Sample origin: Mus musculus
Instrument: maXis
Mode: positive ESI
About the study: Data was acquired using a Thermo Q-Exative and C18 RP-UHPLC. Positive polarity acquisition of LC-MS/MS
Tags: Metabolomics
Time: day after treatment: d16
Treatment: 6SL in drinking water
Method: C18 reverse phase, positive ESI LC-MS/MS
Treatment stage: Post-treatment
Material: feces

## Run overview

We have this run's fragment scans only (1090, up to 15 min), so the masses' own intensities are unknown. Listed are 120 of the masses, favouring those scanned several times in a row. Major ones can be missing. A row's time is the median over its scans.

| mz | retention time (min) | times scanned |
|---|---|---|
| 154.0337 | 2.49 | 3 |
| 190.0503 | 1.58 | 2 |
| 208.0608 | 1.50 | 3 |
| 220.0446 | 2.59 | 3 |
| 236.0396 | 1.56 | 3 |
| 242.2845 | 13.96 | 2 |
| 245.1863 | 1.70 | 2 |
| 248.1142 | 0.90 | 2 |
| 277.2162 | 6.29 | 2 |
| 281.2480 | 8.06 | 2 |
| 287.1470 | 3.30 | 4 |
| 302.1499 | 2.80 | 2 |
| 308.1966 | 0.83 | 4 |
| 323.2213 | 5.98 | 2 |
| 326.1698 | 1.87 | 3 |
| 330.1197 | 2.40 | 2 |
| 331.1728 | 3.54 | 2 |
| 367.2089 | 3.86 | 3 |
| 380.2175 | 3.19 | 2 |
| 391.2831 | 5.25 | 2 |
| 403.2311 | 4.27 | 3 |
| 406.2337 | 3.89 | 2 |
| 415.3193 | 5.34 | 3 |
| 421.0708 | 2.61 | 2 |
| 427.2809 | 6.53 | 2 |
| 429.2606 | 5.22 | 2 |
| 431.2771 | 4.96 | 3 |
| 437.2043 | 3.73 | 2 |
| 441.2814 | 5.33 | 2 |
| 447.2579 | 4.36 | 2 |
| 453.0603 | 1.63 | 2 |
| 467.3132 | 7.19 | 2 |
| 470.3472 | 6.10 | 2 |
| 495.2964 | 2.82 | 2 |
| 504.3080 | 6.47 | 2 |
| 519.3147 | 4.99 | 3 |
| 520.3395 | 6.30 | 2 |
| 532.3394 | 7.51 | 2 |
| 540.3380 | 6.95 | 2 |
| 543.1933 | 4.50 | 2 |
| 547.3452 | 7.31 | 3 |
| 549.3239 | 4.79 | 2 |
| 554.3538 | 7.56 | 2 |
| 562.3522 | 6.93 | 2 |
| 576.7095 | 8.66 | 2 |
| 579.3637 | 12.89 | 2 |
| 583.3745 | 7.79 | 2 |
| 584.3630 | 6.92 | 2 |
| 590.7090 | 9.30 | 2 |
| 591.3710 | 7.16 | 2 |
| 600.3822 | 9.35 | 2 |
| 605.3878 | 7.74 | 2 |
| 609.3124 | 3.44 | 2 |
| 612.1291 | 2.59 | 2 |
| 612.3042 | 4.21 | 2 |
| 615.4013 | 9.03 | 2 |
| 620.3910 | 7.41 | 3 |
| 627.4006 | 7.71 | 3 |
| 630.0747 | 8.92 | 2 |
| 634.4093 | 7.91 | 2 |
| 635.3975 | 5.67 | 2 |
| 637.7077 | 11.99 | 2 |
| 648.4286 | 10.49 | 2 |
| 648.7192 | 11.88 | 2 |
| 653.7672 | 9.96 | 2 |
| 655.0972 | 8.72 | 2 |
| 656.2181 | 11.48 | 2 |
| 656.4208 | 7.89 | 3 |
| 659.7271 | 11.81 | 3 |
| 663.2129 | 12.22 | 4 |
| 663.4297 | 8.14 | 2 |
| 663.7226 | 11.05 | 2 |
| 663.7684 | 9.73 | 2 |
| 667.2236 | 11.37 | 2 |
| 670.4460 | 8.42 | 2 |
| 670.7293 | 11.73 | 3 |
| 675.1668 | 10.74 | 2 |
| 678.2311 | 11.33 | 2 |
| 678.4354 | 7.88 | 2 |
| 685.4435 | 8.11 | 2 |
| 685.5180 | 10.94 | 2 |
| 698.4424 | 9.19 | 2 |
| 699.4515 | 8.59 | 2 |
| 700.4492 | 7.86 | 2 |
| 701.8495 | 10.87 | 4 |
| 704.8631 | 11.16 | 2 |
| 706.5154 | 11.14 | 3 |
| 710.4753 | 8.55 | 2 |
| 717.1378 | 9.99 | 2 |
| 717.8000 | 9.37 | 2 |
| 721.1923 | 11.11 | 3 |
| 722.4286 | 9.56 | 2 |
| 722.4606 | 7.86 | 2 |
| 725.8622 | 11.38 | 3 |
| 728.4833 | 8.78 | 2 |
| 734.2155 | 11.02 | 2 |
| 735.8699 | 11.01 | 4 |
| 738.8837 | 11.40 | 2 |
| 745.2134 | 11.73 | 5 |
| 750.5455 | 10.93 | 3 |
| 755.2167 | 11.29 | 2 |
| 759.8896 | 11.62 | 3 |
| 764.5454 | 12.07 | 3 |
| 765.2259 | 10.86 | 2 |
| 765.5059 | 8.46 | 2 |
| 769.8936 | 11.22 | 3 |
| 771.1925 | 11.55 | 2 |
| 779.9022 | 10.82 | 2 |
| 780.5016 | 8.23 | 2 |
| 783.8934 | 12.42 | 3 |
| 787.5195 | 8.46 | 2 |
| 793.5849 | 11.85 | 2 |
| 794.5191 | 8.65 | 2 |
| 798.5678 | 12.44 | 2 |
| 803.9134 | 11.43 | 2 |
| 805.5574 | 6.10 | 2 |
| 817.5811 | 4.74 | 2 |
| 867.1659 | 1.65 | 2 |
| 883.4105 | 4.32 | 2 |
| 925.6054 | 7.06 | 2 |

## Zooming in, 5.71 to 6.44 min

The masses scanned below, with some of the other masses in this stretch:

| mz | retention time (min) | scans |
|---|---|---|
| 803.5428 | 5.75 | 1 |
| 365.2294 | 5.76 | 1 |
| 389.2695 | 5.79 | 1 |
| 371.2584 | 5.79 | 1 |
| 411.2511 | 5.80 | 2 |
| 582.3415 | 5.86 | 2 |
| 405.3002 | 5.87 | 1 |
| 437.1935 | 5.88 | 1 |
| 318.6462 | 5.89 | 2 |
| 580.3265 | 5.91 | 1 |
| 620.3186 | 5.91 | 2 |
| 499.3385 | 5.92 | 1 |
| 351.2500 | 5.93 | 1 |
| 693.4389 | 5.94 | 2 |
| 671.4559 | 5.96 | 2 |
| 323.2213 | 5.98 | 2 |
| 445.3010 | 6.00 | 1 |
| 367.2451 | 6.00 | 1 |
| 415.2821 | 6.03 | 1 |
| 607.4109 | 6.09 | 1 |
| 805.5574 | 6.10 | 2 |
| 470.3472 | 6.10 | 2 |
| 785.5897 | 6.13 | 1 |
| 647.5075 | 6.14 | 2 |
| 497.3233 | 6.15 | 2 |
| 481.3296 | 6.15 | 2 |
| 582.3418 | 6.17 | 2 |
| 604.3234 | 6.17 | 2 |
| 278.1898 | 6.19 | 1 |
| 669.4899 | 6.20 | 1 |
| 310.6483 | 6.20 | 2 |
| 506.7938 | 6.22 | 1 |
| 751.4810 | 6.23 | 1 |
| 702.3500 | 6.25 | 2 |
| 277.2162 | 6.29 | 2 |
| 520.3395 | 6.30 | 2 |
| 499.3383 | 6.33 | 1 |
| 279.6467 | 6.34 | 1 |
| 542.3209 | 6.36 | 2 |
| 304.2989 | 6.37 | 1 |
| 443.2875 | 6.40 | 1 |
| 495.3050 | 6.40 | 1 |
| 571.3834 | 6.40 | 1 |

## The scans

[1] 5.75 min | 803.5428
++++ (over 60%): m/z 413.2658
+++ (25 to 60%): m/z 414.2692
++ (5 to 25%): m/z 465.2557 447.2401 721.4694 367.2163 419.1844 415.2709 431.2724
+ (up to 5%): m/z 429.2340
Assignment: Ion formula C48H76NaO8+; adduct and structure open. Class: Steroids and steroid derivatives.

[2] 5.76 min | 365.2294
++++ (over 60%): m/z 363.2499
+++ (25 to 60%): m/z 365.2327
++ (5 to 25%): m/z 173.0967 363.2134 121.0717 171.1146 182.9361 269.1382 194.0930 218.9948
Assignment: Unassigned.

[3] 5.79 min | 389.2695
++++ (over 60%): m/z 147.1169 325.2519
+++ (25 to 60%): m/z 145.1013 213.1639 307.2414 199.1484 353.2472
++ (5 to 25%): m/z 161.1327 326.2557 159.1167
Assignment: Ion formula C24H37O4+; adduct and structure open. Class: Steroids and steroid derivatives.
Peak formulas, by exact mass: m/z 145.1013 C11H13+; m/z 147.1169 C11H15+; m/z 159.1167 C12H15+; m/z 161.1327 C12H17+; m/z 199.1484 C15H19+; m/z 213.1639 C16H21+; m/z 307.2414 C23H31+; m/z 325.2519 C23H33O+; m/z 353.2472 C24H33O2+

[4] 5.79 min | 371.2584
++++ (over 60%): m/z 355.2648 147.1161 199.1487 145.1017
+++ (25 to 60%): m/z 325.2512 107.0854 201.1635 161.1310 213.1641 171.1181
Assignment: Ion formula C24H35O3+; adduct and structure open. A better scan would help confirm this.
Peak formulas, by exact mass: m/z 107.0854 C8H11+; m/z 145.1017 C11H13+; m/z 147.1161 C11H15+; m/z 199.1487 C15H19+; m/z 201.1635 C15H21+; m/z 213.1641 C16H21+; m/z 325.2512 C23H33O+

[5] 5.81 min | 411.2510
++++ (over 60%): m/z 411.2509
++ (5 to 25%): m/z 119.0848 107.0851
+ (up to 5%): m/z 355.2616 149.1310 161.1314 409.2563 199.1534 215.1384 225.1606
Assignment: Ion formula probably C24H36NaO4+.

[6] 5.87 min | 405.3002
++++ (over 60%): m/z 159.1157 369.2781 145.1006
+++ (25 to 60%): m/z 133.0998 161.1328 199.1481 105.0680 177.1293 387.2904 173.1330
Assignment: Ion formula C25H41O4+; adduct and structure open. Class: Steroids and steroid derivatives.
Peak formulas, by exact mass: m/z 145.1006 C11H13+; m/z 159.1157 C12H15+; m/z 161.1328 C12H17+; m/z 173.1330 C13H17+; m/z 199.1481 C15H19+; m/z 369.2781 C25H37O2+; m/z 387.2904 C25H39O3+

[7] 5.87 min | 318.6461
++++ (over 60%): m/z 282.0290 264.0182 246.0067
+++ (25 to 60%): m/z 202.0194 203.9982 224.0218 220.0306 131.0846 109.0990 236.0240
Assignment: No annotation.

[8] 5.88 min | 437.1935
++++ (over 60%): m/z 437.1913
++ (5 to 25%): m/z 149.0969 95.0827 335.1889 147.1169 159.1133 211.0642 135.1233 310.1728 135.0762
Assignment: Ion formula probably C24H30NaO6+. A better scan would help confirm this.

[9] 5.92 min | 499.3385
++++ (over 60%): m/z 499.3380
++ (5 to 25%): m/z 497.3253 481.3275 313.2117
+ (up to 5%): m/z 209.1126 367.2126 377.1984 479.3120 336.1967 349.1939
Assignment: Ion formula probably C29H48NaO5+. A better scan would help confirm this.

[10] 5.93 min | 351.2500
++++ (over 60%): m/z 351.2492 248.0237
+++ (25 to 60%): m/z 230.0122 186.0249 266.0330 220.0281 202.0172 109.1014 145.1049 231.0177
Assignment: Small ions: 109.1014 C8H13+.

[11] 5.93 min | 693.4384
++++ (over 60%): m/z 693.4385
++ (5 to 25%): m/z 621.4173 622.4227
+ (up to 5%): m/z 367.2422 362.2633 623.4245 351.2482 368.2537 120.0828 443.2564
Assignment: Ion formula probably C33H66NaO13+.
Candidates for C33H66O13 [M+Na]+, with the chance of each: CC(O)COC(C)COC(C)COC(C)COC(C)COC(C)COC(C)COC(C)COC(C)COC(C)COCCC(=O)O (49%); not listed (51%)
Peak formulas, by exact mass: m/z 351.2482 C19H36NaO4+; m/z 367.2422 C28H31+; m/z 693.4385 C33H66NaO13+ precursor

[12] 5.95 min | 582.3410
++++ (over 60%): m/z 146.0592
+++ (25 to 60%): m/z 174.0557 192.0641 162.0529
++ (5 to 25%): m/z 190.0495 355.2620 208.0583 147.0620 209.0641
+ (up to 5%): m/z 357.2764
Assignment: Ion formula probably C34H48NO7+. A better scan would help confirm this.
Peak formulas, by exact mass: m/z 146.0592 C9H8NO+; m/z 174.0557 C10H8NO2+; m/z 190.0495 C10H8NO3+; m/z 192.0641 C10H10NO3+; m/z 209.0641 C7H13O7+; m/z 355.2620 C24H35O2+; m/z 357.2764 C24H37O2+

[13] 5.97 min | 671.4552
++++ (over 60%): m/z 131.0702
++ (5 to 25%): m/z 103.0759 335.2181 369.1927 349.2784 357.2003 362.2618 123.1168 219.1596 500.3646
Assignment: Ion formula probably C33H67O13+. A better scan would help confirm this.
Candidates for C33H66O13 [M+H]+, with the chance of each: CC(O)COC(C)COC(C)COC(C)COC(C)COC(C)COC(C)COC(C)COC(C)COC(C)COCCC(=O)O (11%); not listed (89%)
Peak formulas, by exact mass: m/z 103.0759 C5H11O2+; m/z 123.1168 C9H15+; m/z 131.0702 C6H11O3+; m/z 219.1596 C11H23O4+; m/z 362.2618 C26H34O+•

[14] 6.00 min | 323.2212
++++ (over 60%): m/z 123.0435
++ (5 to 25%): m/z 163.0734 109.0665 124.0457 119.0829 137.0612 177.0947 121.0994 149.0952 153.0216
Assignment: Ion formula probably C19H31O4+.
Peak formulas, by exact mass: m/z 123.0435 C7H7O2+; m/z 149.0952 C10H13O+

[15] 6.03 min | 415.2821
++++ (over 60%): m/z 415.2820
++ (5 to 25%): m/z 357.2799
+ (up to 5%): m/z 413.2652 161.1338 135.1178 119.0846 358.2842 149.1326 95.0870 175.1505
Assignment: Ion formula C24H40NaO4+; adduct and structure open. A better scan would help confirm this.

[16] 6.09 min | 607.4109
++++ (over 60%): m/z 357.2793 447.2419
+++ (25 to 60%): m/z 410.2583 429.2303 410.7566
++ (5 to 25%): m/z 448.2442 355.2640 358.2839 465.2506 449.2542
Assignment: No annotation.

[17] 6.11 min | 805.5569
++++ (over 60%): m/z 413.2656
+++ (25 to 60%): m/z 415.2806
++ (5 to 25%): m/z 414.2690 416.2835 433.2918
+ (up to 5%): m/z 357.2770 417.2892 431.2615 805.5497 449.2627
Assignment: Tentatively CC(CCC(=O)O)C1CCC2C3C(O)CC4CC(OC(=O)CCC(C)C5CCC6C7C(O)CC8CC(O)CCC8(C)C7CC(O)C56C)CCC4(C)C3CCC12C or a related isomer (C48H78O8, [M+Na]+). This ion alone may not settle the call.
Peak formulas, by exact mass: m/z 415.2806 C24H40NaO4+; m/z 805.5497 C48H78NaO8+ precursor

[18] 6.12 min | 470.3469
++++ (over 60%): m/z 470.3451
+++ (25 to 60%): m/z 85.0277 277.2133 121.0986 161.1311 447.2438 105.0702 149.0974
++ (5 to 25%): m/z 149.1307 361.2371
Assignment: acylcarnitine; CAR 19:2;O2; C26H47NO6; [M+H]+. Only the carbons, unsaturation and extra oxygens of the chain are known.
Peak formulas, by exact mass: m/z 85.0277 C4H5O2+; m/z 105.0702 C8H9+; m/z 470.3451 C26H48NO6+ precursor

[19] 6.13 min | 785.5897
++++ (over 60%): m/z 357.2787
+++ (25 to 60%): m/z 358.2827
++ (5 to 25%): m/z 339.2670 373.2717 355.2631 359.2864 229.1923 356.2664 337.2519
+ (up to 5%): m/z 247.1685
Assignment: Ion formula C48H81O8+; adduct and structure open. Class: Steroids and steroid derivatives.
Peak formulas, by exact mass: m/z 247.1685 C16H23O2+; m/z 337.2519 C24H33O+; m/z 339.2670 C24H35O+; m/z 355.2631 C24H35O2+; m/z 357.2787 C24H37O2+; m/z 373.2717 C24H37O3+

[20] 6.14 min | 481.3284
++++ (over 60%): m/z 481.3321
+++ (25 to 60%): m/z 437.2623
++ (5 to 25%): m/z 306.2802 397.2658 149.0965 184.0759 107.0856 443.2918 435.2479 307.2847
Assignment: Small ions: 149.0965 C10H13O+, 107.0856 C8H11+.

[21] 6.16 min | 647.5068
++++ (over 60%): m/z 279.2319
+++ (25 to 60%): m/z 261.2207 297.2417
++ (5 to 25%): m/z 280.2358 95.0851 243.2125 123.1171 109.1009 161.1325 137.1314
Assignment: Ion formula probably C36H71O9+.
Peak formulas, by exact mass: m/z 95.0851 C7H11+; m/z 109.1009 C8H13+; m/z 123.1171 C9H15+; m/z 137.1314 C10H17+; m/z 161.1325 C12H17+; m/z 261.2207 C18H29O+; m/z 279.2319 C18H31O2+; m/z 297.2417 C18H33O3+

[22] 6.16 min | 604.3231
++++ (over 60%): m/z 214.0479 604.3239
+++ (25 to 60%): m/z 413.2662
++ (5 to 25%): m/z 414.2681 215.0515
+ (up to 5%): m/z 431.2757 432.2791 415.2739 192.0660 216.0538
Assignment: Ion formula probably C34H47NNaO7+.
Candidates for C34H47NO7 [M+Na]+, with the chance of each: CC(CCC(=O)O)C1CCC2C3C(O)CC4CC(OC(=O)CC5C(=O)Nc6ccccc65)CCC4(C)C3CC(O)C12C (in silico) (23%); not listed (77%)
Peak formulas, by exact mass: m/z 214.0479 C10H9NNaO3+; m/z 604.3239 C34H47NNaO7+ precursor

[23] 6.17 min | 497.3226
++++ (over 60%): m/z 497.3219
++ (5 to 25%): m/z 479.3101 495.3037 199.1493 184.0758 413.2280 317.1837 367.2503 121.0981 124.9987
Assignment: Losses from the precursor: H2O to 479.3101.

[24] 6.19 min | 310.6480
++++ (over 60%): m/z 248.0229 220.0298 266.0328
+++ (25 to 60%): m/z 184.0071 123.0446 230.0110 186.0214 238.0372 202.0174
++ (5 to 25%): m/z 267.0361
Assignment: No confident match or formula.

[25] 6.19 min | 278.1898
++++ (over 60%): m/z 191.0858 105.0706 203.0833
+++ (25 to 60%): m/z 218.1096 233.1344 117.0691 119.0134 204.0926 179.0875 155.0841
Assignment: Ion formula C20H24N+; adduct and structure open. Some main peaks are unassigned, so the spectrum may be mixed.

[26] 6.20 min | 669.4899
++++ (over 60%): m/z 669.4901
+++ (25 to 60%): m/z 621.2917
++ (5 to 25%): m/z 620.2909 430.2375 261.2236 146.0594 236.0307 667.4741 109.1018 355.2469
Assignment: Ion formula probably C36H70NaO9+. This ion alone may not settle the call.

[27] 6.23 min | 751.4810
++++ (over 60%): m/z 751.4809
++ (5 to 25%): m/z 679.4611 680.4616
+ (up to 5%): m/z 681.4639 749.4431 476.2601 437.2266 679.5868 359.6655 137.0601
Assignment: Ion formula probably C36H72NaO14+. This ion alone may not settle the call.
Peak formulas, by exact mass: m/z 137.0601 C8H9O2+; m/z 751.4809 C36H72NaO14+ precursor

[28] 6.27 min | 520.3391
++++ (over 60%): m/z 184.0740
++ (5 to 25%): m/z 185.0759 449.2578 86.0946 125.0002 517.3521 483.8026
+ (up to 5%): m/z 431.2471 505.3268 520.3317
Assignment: Tentatively the lipid LPC 18:2 (C26H50NO7P, [M+H]+).
Peak formulas, by exact mass: m/z 125.0002 C2H6O4P+; m/z 184.0740 C5H15NO4P+

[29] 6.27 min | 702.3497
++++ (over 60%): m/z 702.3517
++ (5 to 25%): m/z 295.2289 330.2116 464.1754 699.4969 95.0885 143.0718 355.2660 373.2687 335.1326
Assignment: C37H43F3N9O2+ fits the precursor's mass; [M+H]+ of C37H42F3N9O2. Structure not assigned.
Peak formulas, by exact mass: m/z 143.0718 C5H8FN4+; m/z 330.2116 C12H27F3N5O2+; m/z 335.1326 C16H17F2N4O2+; m/z 702.3517 C37H43F3N9O2+ precursor

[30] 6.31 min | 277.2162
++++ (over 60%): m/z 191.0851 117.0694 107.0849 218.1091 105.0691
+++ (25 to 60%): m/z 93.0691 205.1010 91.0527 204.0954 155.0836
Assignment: Small ions: 117.0694 C9H9+, 107.0849 C8H11+, 105.0691 C8H9+, 93.0691 C7H9+.

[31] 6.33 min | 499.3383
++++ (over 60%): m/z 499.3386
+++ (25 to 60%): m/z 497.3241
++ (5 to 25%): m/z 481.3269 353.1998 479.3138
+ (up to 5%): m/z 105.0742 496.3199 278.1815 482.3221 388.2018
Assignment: Losses from the precursor: H2O to 481.3269.

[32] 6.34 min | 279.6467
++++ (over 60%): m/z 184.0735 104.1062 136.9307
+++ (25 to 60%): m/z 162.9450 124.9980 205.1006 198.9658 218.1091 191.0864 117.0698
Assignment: Unassigned.

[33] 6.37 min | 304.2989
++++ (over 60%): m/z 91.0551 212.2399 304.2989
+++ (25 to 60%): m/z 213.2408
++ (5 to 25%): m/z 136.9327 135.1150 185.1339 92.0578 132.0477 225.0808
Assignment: Ion formula probably C21H38N+. Some main peaks are unassigned, so the spectrum may be mixed.

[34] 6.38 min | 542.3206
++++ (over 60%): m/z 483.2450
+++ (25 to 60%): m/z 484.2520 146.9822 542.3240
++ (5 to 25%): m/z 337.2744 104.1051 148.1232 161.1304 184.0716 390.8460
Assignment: Comes out with scan 28, and the two masses fit one molecule, C26H50NO7P, as [M+H]+ there and [M+Na]+ here. Tentatively the lipid LPC 18:2 (C26H50NO7P, [M+Na]+).
Peak formulas, by exact mass: m/z 146.9822 C2H5NaO4P+; m/z 337.2744 C21H37O3+; m/z 483.2450 C23H41NaO7P+; m/z 542.3240 C26H50NNaO7P+ precursor

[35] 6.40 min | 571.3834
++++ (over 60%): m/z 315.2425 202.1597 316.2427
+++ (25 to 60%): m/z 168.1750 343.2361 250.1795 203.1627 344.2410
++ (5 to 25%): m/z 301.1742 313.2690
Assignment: Small ions: 168.1750 C11H22N+.

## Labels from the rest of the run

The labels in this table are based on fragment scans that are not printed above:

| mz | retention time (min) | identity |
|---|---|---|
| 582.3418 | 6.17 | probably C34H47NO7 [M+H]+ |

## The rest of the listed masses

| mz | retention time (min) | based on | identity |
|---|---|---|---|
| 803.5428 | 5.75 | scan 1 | C48H76NaO8+ |
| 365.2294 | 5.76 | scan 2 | no label |
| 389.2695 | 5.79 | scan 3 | C24H37O4+ |
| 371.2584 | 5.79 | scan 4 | probably C24H35O3+ |
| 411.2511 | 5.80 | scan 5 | tentatively C24H36NaO4+ |
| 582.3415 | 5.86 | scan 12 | tentatively C34H48NO7+ |
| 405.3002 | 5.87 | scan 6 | C25H41O4+ |
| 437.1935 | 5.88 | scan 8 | tentatively C24H30NaO6+ |
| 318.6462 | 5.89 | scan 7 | no label |
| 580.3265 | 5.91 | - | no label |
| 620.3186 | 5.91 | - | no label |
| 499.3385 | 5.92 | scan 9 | tentatively C29H48NaO5+ |
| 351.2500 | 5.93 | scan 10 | no label |
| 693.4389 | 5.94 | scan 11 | tentatively C33H66NaO13+ |
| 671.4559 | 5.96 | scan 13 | tentatively C33H67O13+ |
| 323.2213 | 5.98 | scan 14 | tentatively C19H31O4+ |
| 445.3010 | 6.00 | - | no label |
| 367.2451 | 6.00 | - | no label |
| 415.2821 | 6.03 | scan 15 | probably C24H40NaO4+ |
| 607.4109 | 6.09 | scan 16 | no label |
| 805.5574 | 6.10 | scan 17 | tentatively CC(CCC(=O)O)C1CCC2C3C(O)CC4CC(OC(=O)CCC(C)C5CCC6C7C(O)CC8CC(O)CCC8(C)C7CC(O)C56C)CCC4(C)C3CCC12C or an isomer, C48H78O8 [M+Na]+ |
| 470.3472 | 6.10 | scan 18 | CAR 19:2;O2, C26H47NO6 [M+H]+ |
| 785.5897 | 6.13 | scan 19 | C48H81O8+ |
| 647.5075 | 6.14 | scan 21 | tentatively C36H71O9+ |
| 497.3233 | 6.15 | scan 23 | no label |
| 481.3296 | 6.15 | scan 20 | no label |
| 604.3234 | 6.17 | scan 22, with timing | probably [M+Na]+ of the molecule that gives 582.3418 (C34H47NO7) |
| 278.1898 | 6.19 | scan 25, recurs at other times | probably C20H24N+ (the spectrum may be mixed) (perhaps background, or a peak's tail) |
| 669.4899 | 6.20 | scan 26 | tentatively C36H70NaO9+ |
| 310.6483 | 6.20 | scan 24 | no label |
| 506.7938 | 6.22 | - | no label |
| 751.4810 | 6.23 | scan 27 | tentatively C36H72NaO14+ |
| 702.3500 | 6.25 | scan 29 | probably C37H42F3N9O2 [M+H]+ |
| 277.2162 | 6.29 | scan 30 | no label |
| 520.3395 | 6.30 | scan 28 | tentatively LPC 18:2, C26H50NO7P [M+H]+ |
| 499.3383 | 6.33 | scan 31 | no label |
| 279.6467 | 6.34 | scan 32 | no label |
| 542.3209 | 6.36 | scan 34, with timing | probably [M+Na]+ of the molecule that gives 520.3395 (tentatively LPC 18:2) |
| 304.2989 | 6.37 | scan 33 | tentatively C21H38N+ (the spectrum may be mixed) |
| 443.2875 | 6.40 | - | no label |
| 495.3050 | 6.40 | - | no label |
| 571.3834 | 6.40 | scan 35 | no label |

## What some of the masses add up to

- At 6.17 min, 2 masses probably come from one molecule, C34H47NO7: 582.3418 [M+H]+ and 604.3234 [M+Na]+.
- At 6.30 min, 2 masses probably come from one molecule, tentatively LPC 18:2 (C26H50NO7P): 520.3395 [M+H]+ and 542.3209 [M+Na]+.